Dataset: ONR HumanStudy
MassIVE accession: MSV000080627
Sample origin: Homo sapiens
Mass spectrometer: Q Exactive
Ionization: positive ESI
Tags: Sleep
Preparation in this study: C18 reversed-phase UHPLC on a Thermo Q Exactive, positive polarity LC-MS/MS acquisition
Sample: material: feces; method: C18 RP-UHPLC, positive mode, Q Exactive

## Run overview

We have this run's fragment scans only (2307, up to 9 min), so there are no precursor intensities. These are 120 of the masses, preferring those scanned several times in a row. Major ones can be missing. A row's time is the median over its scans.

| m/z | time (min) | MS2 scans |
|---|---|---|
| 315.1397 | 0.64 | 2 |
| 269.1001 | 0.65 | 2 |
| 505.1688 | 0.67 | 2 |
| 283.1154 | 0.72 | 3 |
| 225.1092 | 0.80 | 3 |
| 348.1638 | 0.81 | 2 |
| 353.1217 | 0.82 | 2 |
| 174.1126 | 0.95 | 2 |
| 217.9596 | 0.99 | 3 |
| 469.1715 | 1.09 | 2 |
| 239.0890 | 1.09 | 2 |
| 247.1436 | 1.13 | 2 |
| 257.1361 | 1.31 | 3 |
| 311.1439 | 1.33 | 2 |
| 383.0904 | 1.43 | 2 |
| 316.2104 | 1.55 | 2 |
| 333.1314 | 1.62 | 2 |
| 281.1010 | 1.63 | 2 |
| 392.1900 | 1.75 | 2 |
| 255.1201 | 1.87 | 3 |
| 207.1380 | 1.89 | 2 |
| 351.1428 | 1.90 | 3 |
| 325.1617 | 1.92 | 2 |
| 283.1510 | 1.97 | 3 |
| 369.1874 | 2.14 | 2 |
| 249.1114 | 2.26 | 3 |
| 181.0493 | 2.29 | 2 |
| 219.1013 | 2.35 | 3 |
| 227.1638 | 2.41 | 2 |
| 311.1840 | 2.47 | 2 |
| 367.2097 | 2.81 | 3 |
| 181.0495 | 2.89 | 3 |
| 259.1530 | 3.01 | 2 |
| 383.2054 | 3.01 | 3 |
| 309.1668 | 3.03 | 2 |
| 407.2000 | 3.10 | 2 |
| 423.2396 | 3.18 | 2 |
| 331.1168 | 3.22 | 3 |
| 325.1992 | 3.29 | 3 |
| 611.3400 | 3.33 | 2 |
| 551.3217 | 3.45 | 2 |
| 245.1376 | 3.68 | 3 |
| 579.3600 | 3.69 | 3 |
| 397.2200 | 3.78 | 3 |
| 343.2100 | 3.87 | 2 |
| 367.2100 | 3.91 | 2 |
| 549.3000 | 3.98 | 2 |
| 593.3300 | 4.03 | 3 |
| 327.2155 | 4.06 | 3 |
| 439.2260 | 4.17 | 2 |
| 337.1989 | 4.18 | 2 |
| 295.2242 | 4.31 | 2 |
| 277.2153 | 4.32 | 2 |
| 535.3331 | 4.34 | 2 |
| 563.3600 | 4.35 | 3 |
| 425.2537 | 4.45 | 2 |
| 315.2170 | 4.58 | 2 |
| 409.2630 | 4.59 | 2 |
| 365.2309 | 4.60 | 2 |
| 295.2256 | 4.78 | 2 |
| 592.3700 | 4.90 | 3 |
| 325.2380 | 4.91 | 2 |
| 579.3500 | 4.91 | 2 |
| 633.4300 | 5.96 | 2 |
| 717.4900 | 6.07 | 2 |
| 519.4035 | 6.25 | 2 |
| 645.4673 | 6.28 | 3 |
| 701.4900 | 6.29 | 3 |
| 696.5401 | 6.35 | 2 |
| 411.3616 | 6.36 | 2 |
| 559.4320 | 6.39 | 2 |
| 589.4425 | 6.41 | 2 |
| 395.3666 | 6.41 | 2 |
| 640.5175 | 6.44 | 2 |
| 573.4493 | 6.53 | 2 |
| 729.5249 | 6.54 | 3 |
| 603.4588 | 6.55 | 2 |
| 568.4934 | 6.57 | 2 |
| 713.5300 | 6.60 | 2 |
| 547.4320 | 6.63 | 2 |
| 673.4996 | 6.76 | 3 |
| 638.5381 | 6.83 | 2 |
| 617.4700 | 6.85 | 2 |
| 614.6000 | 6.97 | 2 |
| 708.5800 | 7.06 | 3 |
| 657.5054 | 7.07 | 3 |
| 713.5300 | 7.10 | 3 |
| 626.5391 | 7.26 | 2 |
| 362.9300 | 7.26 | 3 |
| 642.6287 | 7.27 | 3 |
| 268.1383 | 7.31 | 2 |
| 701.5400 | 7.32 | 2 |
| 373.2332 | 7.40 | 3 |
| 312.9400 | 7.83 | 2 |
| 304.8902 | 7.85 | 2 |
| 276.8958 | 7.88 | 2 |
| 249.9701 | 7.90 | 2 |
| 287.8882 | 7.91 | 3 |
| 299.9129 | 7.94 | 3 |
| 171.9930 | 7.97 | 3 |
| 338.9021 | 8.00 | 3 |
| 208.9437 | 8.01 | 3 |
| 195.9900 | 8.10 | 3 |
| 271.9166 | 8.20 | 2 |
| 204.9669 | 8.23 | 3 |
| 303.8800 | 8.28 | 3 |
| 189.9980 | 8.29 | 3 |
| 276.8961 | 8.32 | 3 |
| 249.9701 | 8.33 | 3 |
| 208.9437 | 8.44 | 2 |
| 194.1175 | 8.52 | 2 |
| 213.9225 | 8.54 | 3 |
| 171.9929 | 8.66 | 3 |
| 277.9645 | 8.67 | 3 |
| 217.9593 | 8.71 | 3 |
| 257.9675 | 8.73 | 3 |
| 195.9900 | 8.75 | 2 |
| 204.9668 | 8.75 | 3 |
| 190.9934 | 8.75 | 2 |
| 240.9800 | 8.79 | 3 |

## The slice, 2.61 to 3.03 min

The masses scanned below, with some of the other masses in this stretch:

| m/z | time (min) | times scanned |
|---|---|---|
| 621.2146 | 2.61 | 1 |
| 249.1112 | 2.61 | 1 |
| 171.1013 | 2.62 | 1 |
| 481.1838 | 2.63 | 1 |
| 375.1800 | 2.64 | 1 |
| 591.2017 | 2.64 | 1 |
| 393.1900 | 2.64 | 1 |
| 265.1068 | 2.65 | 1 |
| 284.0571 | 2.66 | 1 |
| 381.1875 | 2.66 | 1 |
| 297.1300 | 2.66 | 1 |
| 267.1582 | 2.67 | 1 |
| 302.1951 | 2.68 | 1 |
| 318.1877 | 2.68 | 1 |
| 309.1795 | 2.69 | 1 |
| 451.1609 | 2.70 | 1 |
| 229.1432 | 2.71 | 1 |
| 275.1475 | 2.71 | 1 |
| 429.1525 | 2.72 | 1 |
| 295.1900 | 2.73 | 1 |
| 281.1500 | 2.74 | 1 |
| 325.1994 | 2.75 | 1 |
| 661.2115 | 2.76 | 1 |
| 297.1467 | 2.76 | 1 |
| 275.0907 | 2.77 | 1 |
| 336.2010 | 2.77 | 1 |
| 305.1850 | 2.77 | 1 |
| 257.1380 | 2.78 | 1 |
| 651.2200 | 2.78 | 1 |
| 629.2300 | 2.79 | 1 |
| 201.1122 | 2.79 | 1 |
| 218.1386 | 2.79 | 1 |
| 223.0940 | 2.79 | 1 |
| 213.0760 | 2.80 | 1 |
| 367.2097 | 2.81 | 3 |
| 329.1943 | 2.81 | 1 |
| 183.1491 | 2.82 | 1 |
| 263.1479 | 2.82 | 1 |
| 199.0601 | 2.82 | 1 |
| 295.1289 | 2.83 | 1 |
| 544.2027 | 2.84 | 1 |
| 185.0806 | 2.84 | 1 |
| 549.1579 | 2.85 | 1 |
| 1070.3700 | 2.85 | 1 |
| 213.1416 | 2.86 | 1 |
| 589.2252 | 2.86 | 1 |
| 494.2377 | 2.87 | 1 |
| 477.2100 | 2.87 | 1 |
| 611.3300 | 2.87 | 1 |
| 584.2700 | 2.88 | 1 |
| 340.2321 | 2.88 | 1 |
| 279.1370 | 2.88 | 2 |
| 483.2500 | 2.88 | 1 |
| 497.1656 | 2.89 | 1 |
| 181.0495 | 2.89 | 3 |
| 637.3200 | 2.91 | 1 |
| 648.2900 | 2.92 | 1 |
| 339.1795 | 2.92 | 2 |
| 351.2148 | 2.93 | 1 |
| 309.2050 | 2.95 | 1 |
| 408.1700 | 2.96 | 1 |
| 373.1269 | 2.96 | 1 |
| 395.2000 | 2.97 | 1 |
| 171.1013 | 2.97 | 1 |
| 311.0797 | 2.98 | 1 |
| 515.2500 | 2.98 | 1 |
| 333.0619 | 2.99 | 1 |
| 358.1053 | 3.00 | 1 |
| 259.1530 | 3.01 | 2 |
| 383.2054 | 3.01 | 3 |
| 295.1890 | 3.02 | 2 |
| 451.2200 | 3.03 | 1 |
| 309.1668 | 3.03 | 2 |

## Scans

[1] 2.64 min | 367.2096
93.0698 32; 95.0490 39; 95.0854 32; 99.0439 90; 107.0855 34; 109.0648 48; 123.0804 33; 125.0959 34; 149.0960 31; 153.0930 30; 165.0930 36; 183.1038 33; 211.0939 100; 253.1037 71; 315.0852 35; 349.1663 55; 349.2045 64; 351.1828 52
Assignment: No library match. No formula scored well. Fragments with one fitting formula: 107.0855 C8H11+, 95.0854 C7H11+, 93.0698 C7H9+.

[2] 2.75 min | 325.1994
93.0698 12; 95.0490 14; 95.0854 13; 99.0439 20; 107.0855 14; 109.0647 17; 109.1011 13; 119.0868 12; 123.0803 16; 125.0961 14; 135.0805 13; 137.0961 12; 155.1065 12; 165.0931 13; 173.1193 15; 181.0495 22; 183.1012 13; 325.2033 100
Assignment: Ion C18H29O5+, likely [M+H]+ of C18H28O5; structure open.
Assigned peaks:
  93.0698: C7H9+
  95.0490: C6H7O+
  95.0854: C7H11+
  99.0439: C5H7O2+
  107.0855: C8H11+
  109.0647: C7H9O+
  109.1011: C8H13+
  119.0868: C9H11+
  135.0805: C9H11O+
  137.0961: C9H13O+
  155.1065: C9H15O2+
  181.0495: C9H9O4+
  183.1012: C10H15O3+
  325.2033: C18H29O5+ (precursor)

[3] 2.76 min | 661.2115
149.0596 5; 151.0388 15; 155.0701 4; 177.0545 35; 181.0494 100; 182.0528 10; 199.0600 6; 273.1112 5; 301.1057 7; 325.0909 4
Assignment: The ion is C32H37O15+.
Assigned peaks:
  149.0596: C9H9O2+
  151.0388: C8H7O3+
  155.0701: C8H11O3+
  177.0545: C10H9O3+
  181.0494: C9H9O4+
  199.0600: C9H11O5+
  273.1112: C16H17O4+
  301.1057: C17H17O5+
  325.0909: C15H17O8+

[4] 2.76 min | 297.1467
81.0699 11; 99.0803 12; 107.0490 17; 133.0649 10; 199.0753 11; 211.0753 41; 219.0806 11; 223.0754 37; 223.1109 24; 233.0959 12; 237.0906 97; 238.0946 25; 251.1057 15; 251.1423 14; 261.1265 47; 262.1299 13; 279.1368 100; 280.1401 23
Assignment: The ion is C19H21O3+.
Assigned peaks:
  81.0699: C6H9+
  99.0803: C6H11O+
  107.0490: C7H7O+
  133.0649: C9H9O+
  199.0753: C13H11O2+ loss of C6H10O
  211.0753: C14H11O2+ loss of C5H10O
  219.0806: C16H11O+
  223.0754: C15H11O2+ loss of C4H10O
  223.1109: C16H15O+ loss of C3H6O2
  233.0959: C17H13O+
  237.0906: C16H13O2+ loss of C3H8O
  251.1057: C17H15O2+ loss of C2H6O
  251.1423: C18H19O+ loss of CH2O2
  261.1265: C19H17O+ loss of 2 H2O
  279.1368: C19H19O2+ loss of H2O

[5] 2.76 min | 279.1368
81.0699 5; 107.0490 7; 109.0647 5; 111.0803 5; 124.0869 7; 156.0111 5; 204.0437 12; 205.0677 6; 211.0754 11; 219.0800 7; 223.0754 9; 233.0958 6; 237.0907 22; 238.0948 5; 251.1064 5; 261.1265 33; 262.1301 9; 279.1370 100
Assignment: Ion C19H19O2+, likely [M+H]+ of C19H18O2; structure open.
Assigned peaks:
  81.0699: C6H9+
  107.0490: C7H7O+
  109.0647: C7H9O+
  111.0803: C7H11O+
  211.0754: C14H11O2+ loss of C5H8
  219.0800: C16H11O+ loss of C3H8O
  223.0754: C15H11O2+ loss of C4H8
  233.0958: C17H13O+ loss of C2H6O
  237.0907: C16H13O2+ loss of C3H6
  251.1064: C17H15O2+ loss of C2H4
  261.1265: C19H17O+ loss of H2O
  279.1370: C19H19O2+ (precursor)
Structure candidates for C19H18O2 [M+H]+, most likely first:
  Oc1ccc2cc1-c1cc(ccc1O)CCC=CC=CC2 0.24
  other 0.76

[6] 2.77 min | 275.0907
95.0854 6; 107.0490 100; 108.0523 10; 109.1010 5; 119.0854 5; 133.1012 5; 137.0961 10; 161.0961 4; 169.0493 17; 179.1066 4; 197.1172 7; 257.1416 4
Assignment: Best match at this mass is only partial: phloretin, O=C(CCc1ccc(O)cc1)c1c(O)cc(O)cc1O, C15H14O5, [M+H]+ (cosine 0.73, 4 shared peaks). Formula candidates: C15H15O5+ 0.66. If right, neutral C15H14O5, [M+H]+. Assuming C15H15O5+: assigned product ions: 169.0493 C8H9O4+, 161.0961 C11H13O+, 119.0854 C9H11+, 107.0490 C7H7O+, 95.0854 C7H11+.

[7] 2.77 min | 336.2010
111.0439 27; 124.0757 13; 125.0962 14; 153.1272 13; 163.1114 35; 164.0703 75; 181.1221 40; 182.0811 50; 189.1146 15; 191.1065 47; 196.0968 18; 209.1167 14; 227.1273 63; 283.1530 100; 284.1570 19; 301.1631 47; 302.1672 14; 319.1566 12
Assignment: The ion is C15H30NO7+.
Assigned peaks:
  111.0439: C6H7O2+
  153.1272: C10H17O+
  163.1114: C11H15O+
  164.0703: C9H10NO2+
  181.1221: C11H17O2+
  182.0811: C9H12NO3+
  191.1065: C12H15O2+
  209.1167: C12H17O3+
  227.1273: C12H19O4+
  283.1530: C15H23O5+ loss of 2 H2O + NH3
  301.1631: C15H25O6+ loss of H2O + NH3

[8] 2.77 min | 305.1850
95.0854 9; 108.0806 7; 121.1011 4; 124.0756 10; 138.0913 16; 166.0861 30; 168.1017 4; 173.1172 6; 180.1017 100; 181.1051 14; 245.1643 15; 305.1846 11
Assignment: The ion is C17H25N2O3+.
Assigned peaks:
  95.0854: C7H11+
  108.0806: C7H10N+
  124.0756: C7H10NO+
  138.0913: C8H12NO+
  166.0861: C9H12NO2+
  168.1017: C9H14NO2+
  173.1172: C9H17O3+
  180.1017: C10H14NO2+
  245.1643: C15H21N2O+ loss of C2H4O2
  305.1846: C17H25N2O3+ (precursor)

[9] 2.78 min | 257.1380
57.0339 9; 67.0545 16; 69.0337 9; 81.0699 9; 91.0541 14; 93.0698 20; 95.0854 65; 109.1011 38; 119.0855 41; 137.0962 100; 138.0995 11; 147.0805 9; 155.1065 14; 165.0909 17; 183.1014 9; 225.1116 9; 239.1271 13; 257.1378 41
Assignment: The ion is C13H21O5+.
Assigned peaks:
  57.0339: C3H5O+
  67.0545: C5H7+
  69.0337: C4H5O+
  81.0699: C6H9+
  91.0541: C7H7+
  93.0698: C7H9+
  95.0854: C7H11+
  109.1011: C8H13+
  119.0855: C9H11+
  137.0962: C9H13O+
  147.0805: C10H11O+
  155.1065: C9H15O2+
  165.0909: C10H13O2+ loss of C3H8O3
  183.1014: C10H15O3+ loss of C3H6O2
  225.1116: C12H17O4+ loss of CH4O
  239.1271: C13H19O4+ loss of H2O
  257.1378: C13H21O5+ (precursor)

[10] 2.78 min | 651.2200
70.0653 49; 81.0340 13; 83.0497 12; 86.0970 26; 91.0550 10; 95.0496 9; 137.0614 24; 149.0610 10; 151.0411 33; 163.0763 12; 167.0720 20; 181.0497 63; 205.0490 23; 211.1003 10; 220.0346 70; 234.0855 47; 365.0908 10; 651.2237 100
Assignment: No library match. No formula scored well. Fragments with one fitting formula: 91.0550 C7H7+, 86.0970 C5H12N+, 70.0653 C4H8N+.

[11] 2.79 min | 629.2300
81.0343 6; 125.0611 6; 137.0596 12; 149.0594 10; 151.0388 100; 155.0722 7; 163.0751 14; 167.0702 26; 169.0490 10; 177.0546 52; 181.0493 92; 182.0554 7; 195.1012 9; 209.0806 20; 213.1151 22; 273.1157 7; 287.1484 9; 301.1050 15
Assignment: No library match. No formula scored well. Fragments with one fitting formula: 81.0343 C5H5O+.

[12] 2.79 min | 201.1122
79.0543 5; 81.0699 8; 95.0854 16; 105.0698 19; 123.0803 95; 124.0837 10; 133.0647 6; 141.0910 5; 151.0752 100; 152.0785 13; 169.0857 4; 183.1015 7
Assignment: Ion C10H17O4+, likely [M+H]+ of C10H16O4; structure open.
Assigned peaks:
  79.0543: C6H7+
  81.0699: C6H9+
  95.0854: C7H11+
  105.0698: C8H9+
  133.0647: C9H9O+
  141.0910: C8H13O2+ loss of C2H4O2
  151.0752: C9H11O2+
  169.0857: C9H13O3+ loss of CH4O
  183.1015: C10H15O3+ loss of H2O
Structure candidates for C10H16O4 [M+H]+, most likely first:
  COC(=O)C1C(CC=O)CC(O)C1C 0.13
  COC(=O)C1CC2CCC1C(O)C2O 0.05
  2-(4-methoxycarbonylcyclohexyl)acetic acid, COC(=O)C1CCC(CC(=O)O)CC1 0.04
  methyl 5-(5-oxooxolan-2-yl)pentanoate, COC(=O)CCCCC1CCC(=O)O1 0.03
  other 0.75

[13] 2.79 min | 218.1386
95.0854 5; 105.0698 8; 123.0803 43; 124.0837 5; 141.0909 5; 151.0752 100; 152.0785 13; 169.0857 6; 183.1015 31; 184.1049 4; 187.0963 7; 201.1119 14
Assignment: Comes out with scan 12, and the two masses fit one molecule, C10H16O4, as [M+H]+ there and [M+NH4]+ here. That would make the ion C10H20NO4+.
Assigned peaks:
  95.0854: C7H11+
  105.0698: C8H9+
  141.0909: C8H13O2+ loss of C2H7NO2
  151.0752: C9H11O2+
  169.0857: C9H13O3+
  183.1015: C10H15O3+ loss of H2O + NH3
  187.0963: C9H15O4+ loss of CH5N
  201.1119: C10H17O4+ loss of NH3

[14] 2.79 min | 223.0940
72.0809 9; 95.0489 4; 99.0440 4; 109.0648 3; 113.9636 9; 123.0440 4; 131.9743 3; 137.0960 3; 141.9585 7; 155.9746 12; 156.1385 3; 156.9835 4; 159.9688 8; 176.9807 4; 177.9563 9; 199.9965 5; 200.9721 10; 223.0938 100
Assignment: Elutes with scan 12, and the two masses fit one molecule, C10H16O4, as [M+H]+ there and [M+Na]+ here. That would make the ion C10H16NaO4+.

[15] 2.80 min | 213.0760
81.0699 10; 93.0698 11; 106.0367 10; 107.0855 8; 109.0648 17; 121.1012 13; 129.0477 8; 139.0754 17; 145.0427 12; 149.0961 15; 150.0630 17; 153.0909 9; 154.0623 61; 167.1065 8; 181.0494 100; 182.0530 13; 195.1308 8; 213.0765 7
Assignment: Ion C10H13O5+, likely [M+H]+ of C10H12O5; structure open. Class: Benzene and substituted derivatives.
Assigned peaks:
  81.0699: C6H9+
  93.0698: C7H9+
  107.0855: C8H11+
  109.0648: C7H9O+
  139.0754: C8H11O2+ loss of C2H2O3
  181.0494: C9H9O4+ loss of CH4O
  213.0765: C10H13O5+ (precursor)
Structure candidates for C10H12O5 [M+H]+, most likely first:
  Methyl syringate, COC(=O)c1cc(OC)c(O)c(OC)c1 0.46
  COC(=O)c1cc(O)c(OC)c(OC)c1 0.04
  other 0.50

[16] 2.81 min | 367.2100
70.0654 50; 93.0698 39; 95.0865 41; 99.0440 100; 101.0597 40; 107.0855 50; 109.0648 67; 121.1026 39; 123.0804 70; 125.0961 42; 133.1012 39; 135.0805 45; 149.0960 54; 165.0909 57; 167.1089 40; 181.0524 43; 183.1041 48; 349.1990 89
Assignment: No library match. No formula scored well. Losses from the precursor: H2O to 349.1990. Fragments with one fitting formula: 133.1012 C10H13+, 107.0855 C8H11+, 95.0865 C7H11+, 93.0698 C7H9+, 70.0654 C4H8N+.

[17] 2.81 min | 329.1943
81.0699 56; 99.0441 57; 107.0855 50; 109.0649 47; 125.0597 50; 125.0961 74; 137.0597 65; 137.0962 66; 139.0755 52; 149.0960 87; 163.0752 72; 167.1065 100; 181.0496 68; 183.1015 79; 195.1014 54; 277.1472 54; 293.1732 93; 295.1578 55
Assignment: Best ion formula, uncertain: C17H29O6+. The call may need more than this one scan.
Assigned peaks:
  81.0699: C6H9+
  99.0441: C5H7O2+
  107.0855: C8H11+
  109.0649: C7H9O+
  125.0597: C7H9O2+
  137.0597: C8H9O2+
  137.0962: C9H13O+
  139.0755: C8H11O2+
  163.0752: C10H11O2+
  167.1065: C10H15O2+
  181.0496: C9H9O4+
  183.1015: C10H15O3+
  195.1014: C11H15O3+
  293.1732: C17H25O4+ loss of 2 H2O
Structure candidates for C17H28O6 [M+H]+, most likely first:
  2,3-bis(butoxycarbonyl)cyclohexane-1-carboxylic acid, CCCCOC(=O)C1CCCC(C(=O)O)C1C(=O)OCCCC 0.08
  3,5-bis(butoxycarbonyl)cyclohexane-1-carboxylic acid, CCCCOC(=O)C1CC(C(=O)O)CC(C(=O)OCCCC)C1 0.04
  3,4-bis(butoxycarbonyl)cyclohexane-1-carboxylic acid, CCCCOC(=O)C1CCC(C(=O)O)CC1C(=O)OCCCC 0.03
  CC(C)COC(=O)C1CCCC(C(=O)O)C1C(=O)OCC(C)C 0.03
  other 0.82

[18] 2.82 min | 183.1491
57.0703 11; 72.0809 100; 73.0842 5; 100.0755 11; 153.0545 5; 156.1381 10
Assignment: The ion is C10H19N2O+.
Assigned peaks:
  57.0703: C4H9+
  72.0809: C4H10N+
  100.0755: C5H10NO+ loss of C5H9N
  156.1381: C9H18NO+ loss of HCN

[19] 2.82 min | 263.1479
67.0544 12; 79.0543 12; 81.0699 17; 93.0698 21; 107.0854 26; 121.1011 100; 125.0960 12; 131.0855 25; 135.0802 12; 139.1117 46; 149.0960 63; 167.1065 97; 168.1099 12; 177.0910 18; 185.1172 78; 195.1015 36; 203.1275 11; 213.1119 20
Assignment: Ion C12H23O6+, likely [M+H]+ of C12H22O6; structure open.
Assigned peaks:
  67.0544: C5H7+
  79.0543: C6H7+
  81.0699: C6H9+
  93.0698: C7H9+
  107.0854: C8H11+
  131.0855: C10H11+
  135.0802: C9H11O+
  139.1117: C9H15O+
  167.1065: C10H15O2+
  177.0910: C11H13O2+
  185.1172: C10H17O3+ loss of C2H6O3
  195.1015: C11H15O3+
  203.1275: C10H19O4+ loss of C2H4O2
  213.1119: C11H17O4+

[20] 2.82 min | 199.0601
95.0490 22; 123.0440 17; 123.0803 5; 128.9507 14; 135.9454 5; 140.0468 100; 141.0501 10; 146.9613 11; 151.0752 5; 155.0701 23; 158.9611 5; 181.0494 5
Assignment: [M+H]+ of Syringic acid (C9H10O5); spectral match. COc1cc(C(=O)O)cc(OC)c1O Stereochemistry is not determined.
Assigned peaks:
  95.0490: C6H7O+
  123.0440: C7H7O2+ loss of C2H4O3
  155.0701: C8H11O3+ loss of CO2
  181.0494: C9H9O4+ loss of H2O

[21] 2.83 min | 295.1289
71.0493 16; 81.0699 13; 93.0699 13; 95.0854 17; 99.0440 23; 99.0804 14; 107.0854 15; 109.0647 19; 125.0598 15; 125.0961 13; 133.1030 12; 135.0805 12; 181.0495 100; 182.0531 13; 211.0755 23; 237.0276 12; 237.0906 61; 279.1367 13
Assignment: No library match. No formula scored well. Fragments with one fitting formula: 107.0854 C8H11+, 95.0854 C7H11+, 93.0699 C7H9+, 81.0699 C6H9+.

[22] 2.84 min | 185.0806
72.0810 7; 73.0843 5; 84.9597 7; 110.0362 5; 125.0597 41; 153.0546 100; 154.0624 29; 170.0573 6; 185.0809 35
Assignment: The ion is C9H13O4+.
Assigned peaks:
  125.0597: C7H9O2+ loss of C2H4O2
  153.0546: C8H9O3+ loss of CH4O
  185.0809: C9H13O4+ (precursor)

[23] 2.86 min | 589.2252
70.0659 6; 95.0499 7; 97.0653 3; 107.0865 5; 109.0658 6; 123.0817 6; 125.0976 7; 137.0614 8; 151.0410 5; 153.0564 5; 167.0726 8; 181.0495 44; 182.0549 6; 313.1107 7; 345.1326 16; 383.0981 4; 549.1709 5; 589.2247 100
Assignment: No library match. No formula scored well. Fragments with one fitting formula: 109.0658 C7H9O+, 107.0865 C8H11+, 95.0499 C6H7O+, 70.0659 C4H8N+.

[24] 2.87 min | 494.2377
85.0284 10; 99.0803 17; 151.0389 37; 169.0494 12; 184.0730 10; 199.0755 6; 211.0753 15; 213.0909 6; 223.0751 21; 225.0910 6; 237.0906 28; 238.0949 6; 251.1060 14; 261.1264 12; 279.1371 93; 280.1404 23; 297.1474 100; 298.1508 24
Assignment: Ion C25H36NO9+, likely [M+NH4]+ of C25H32O9; structure open.
Assigned peaks:
  85.0284: C4H5O2+
  99.0803: C6H11O+
  151.0389: C8H7O3+
  169.0494: C8H9O4+
  199.0755: C13H11O2+
  211.0753: C14H11O2+
  213.0909: C14H13O2+
  223.0751: C15H11O2+
  225.0910: C15H13O2+
  237.0906: C16H13O2+
  251.1060: C17H15O2+
  261.1264: C19H17O+
  297.1474: C19H21O3+

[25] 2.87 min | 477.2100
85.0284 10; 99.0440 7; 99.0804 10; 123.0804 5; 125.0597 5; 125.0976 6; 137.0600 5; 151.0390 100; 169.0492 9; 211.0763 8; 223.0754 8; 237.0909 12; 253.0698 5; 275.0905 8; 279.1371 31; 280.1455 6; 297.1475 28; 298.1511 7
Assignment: Appears at about the same time as scan 24, and together they fit one molecule, C25H32O9, as [M+NH4]+ there and [M+H]+ here. So this ion is probably C25H33O9+.
Assigned peaks:
  85.0284: C4H5O2+
  99.0440: C5H7O2+
  99.0804: C6H11O+
  125.0597: C7H9O2+
  137.0600: C8H9O2+
  151.0390: C8H7O3+
  169.0492: C8H9O4+
  211.0763: C14H11O2+
  223.0754: C15H11O2+
  237.0909: C16H13O2+
  253.0698: C12H13O6+
  275.0905: C15H15O5+
  279.1371: C19H19O2+
  297.1475: C19H21O3+

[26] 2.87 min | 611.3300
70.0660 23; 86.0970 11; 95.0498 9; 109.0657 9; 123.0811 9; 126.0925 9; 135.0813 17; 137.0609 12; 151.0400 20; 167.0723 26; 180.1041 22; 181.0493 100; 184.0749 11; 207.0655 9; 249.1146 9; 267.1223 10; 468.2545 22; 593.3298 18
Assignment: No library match. No formula scored well. Fragments with one fitting formula: 137.0609 C8H9O2+, 135.0813 C9H11O+, 126.0925 C7H12NO+, 109.0657 C7H9O+, 86.0970 C5H12N+, 70.0660 C4H8N+.

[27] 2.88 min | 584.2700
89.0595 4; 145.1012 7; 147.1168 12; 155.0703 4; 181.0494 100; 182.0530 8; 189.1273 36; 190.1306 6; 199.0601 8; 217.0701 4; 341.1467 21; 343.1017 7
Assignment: The ion is C28H42NO12+.
Assigned peaks:
  89.0595: C4H9O2+
  145.1012: C11H13+
  147.1168: C11H15+
  155.0703: C8H11O3+
  181.0494: C9H9O4+
  189.1273: C13H17O+
  199.0601: C9H11O5+
  217.0701: C9H13O6+
  343.1017: C15H19O9+

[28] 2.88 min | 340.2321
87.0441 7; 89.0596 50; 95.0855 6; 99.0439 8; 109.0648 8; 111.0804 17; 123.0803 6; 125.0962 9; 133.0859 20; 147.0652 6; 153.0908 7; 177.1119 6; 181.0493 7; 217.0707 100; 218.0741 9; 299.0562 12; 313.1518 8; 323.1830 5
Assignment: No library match. No formula scored well. Fragments with one fitting formula: 95.0855 C7H11+, 89.0596 C4H9O2+, 87.0441 C4H7O2+.

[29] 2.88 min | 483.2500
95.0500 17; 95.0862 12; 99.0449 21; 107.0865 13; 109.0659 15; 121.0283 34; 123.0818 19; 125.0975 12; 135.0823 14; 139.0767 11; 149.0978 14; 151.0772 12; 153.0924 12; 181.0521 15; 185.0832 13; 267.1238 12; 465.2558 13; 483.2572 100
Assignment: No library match. No formula scored well. Fragments with one fitting formula: 109.0659 C7H9O+, 107.0865 C8H11+, 99.0449 C5H7O2+, 95.0862 C7H11+, 95.0500 C6H7O+.

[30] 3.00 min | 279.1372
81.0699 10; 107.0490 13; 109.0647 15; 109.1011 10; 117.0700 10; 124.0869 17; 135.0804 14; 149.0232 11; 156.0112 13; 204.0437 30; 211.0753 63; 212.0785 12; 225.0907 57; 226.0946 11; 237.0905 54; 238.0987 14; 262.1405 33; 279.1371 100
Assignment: Best ion formula, uncertain: C19H19O2+.
Assigned peaks:
  81.0699: C6H9+
  107.0490: C7H7O+
  109.0647: C7H9O+
  109.1011: C8H13+
  117.0700: C9H9+
  135.0804: C9H11O+
  211.0753: C14H11O2+ loss of C5H8
  225.0907: C15H13O2+ loss of C4H6
  237.0905: C16H13O2+ loss of C3H6
  279.1371: C19H19O2+ (precursor)

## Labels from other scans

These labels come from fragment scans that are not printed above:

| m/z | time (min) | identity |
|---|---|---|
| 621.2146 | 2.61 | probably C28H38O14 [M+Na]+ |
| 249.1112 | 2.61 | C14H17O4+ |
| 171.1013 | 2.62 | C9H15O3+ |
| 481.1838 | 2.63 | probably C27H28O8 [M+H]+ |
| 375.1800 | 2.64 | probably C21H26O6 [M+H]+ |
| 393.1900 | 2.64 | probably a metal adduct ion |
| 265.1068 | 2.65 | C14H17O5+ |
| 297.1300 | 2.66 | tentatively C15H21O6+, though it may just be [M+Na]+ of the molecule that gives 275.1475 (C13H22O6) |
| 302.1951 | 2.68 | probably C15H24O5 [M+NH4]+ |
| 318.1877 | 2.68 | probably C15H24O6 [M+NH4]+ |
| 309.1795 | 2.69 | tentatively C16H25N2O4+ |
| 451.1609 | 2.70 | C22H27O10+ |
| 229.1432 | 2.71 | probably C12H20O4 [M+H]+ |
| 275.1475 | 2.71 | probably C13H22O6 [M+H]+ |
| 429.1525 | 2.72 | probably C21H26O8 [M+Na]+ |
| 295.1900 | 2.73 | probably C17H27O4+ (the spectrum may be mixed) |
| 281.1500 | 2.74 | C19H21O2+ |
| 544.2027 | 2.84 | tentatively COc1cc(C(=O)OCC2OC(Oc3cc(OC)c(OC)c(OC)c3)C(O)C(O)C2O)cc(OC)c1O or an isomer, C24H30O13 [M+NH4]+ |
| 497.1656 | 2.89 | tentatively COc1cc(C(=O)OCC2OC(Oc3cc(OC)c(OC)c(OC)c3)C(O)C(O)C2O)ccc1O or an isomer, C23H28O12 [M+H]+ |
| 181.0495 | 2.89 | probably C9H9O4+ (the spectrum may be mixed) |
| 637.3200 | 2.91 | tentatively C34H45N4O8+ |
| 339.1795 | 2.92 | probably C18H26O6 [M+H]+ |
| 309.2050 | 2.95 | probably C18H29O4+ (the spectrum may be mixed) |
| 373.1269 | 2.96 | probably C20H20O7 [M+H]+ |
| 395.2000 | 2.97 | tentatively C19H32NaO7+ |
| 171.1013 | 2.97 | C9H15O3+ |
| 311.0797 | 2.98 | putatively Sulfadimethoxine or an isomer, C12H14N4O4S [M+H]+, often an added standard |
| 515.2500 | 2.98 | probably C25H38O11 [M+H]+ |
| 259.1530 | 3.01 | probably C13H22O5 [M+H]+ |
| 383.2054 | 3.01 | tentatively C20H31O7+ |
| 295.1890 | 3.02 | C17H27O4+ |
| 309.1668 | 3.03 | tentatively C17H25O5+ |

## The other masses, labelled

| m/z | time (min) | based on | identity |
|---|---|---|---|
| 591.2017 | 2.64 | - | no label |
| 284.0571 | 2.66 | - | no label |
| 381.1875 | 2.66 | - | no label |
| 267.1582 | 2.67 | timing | probably [M+H-H2O]+ of the molecule that gives 302.1951 (C15H24O5) |
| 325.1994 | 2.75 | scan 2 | probably C18H28O5 [M+H]+ |
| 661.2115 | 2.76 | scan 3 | C32H37O15+ |
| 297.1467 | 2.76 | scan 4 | C19H21O3+ |
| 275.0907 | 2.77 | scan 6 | no label |
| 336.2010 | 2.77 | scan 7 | C15H30NO7+ |
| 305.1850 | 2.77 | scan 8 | C17H25N2O3+ |
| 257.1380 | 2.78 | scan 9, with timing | probably [M+H-H2O]+ of the molecule that gives 275.1475 (C13H22O6) |
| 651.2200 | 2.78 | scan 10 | no label |
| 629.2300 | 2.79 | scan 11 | no label |
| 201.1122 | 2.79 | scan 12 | probably C10H16O4 [M+H]+ |
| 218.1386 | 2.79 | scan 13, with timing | probably [M+NH4]+ of the molecule that gives 201.1122 (C10H16O4) |
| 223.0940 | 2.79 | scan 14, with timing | probably [M+Na]+ of the molecule that gives 201.1122 (C10H16O4) |
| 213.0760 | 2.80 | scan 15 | probably C10H12O5 [M+H]+ |
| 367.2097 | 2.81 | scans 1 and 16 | no label |
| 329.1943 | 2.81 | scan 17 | tentatively C17H29O6+ |
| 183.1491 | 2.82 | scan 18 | C10H19N2O+ |
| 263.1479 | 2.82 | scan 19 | probably C12H22O6 [M+H]+ |
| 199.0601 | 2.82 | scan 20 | putatively Syringic acid, C9H10O5 [M+H]+ |
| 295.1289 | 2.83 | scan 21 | no label |
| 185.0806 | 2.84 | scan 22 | C9H13O4+ |
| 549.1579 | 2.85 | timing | probably [M+Na]+ of the molecule that gives 544.2027 (C24H30O13) |
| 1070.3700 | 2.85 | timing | probably [2M+NH4]+ of the molecule that gives 544.2027 (C24H30O13) |
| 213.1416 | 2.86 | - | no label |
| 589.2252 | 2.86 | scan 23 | no label |
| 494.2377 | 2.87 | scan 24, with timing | probably [M+NH4]+ of the molecule that gives 477.2100 (C25H32O9) |
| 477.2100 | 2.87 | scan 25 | probably C25H32O9 [M+H]+ |
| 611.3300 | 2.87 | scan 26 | no label |
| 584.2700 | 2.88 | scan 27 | C28H42NO12+ |
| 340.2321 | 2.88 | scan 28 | no label |
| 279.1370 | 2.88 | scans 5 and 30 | probably C19H18O2 [M+H]+ |
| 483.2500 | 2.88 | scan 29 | no label |
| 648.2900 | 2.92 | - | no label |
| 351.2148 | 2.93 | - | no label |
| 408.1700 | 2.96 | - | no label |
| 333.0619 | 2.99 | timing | probably [M+Na]+ of the molecule that gives 311.0797 (putatively Sulfadimethoxine or an isomer), often an added standard |
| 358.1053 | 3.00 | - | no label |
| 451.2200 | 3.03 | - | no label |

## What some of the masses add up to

- At 2.68 min, 2 masses probably come from one molecule, C15H24O5: 302.1951 [M+NH4]+ and 267.1582 [M+H-H2O]+.
- At 2.71 min, 2 masses probably come from one molecule, C13H22O6: 275.1475 [M+H]+ and 257.1380 [M+H-H2O]+.
- At 2.79 min, 3 masses probably come from one molecule, C10H16O4: 201.1122 [M+H]+, 223.0940 [M+Na]+ and 218.1386 [M+NH4]+.
- At 2.84 min, 3 masses probably come from one molecule, tentatively COc1cc(C(=O)OCC2OC(Oc3cc(OC)c(OC)c(OC)c3)C(O)C(O)C2O)cc(OC)c1O or an isomer (C24H30O13): 544.2027 [M+NH4]+, 549.1579 [M+Na]+ and 1070.3700 [2M+NH4]+.
- At 2.87 min, 2 masses probably come from one molecule, C25H32O9: 477.2100 [M+H]+ and 494.2377 [M+NH4]+.
- At 2.98 min, 2 masses probably come from one molecule, putatively Sulfadimethoxine or an isomer (C12H14N4O4S), often an added standard: 311.0797 [M+H]+ and 333.0619 [M+Na]+.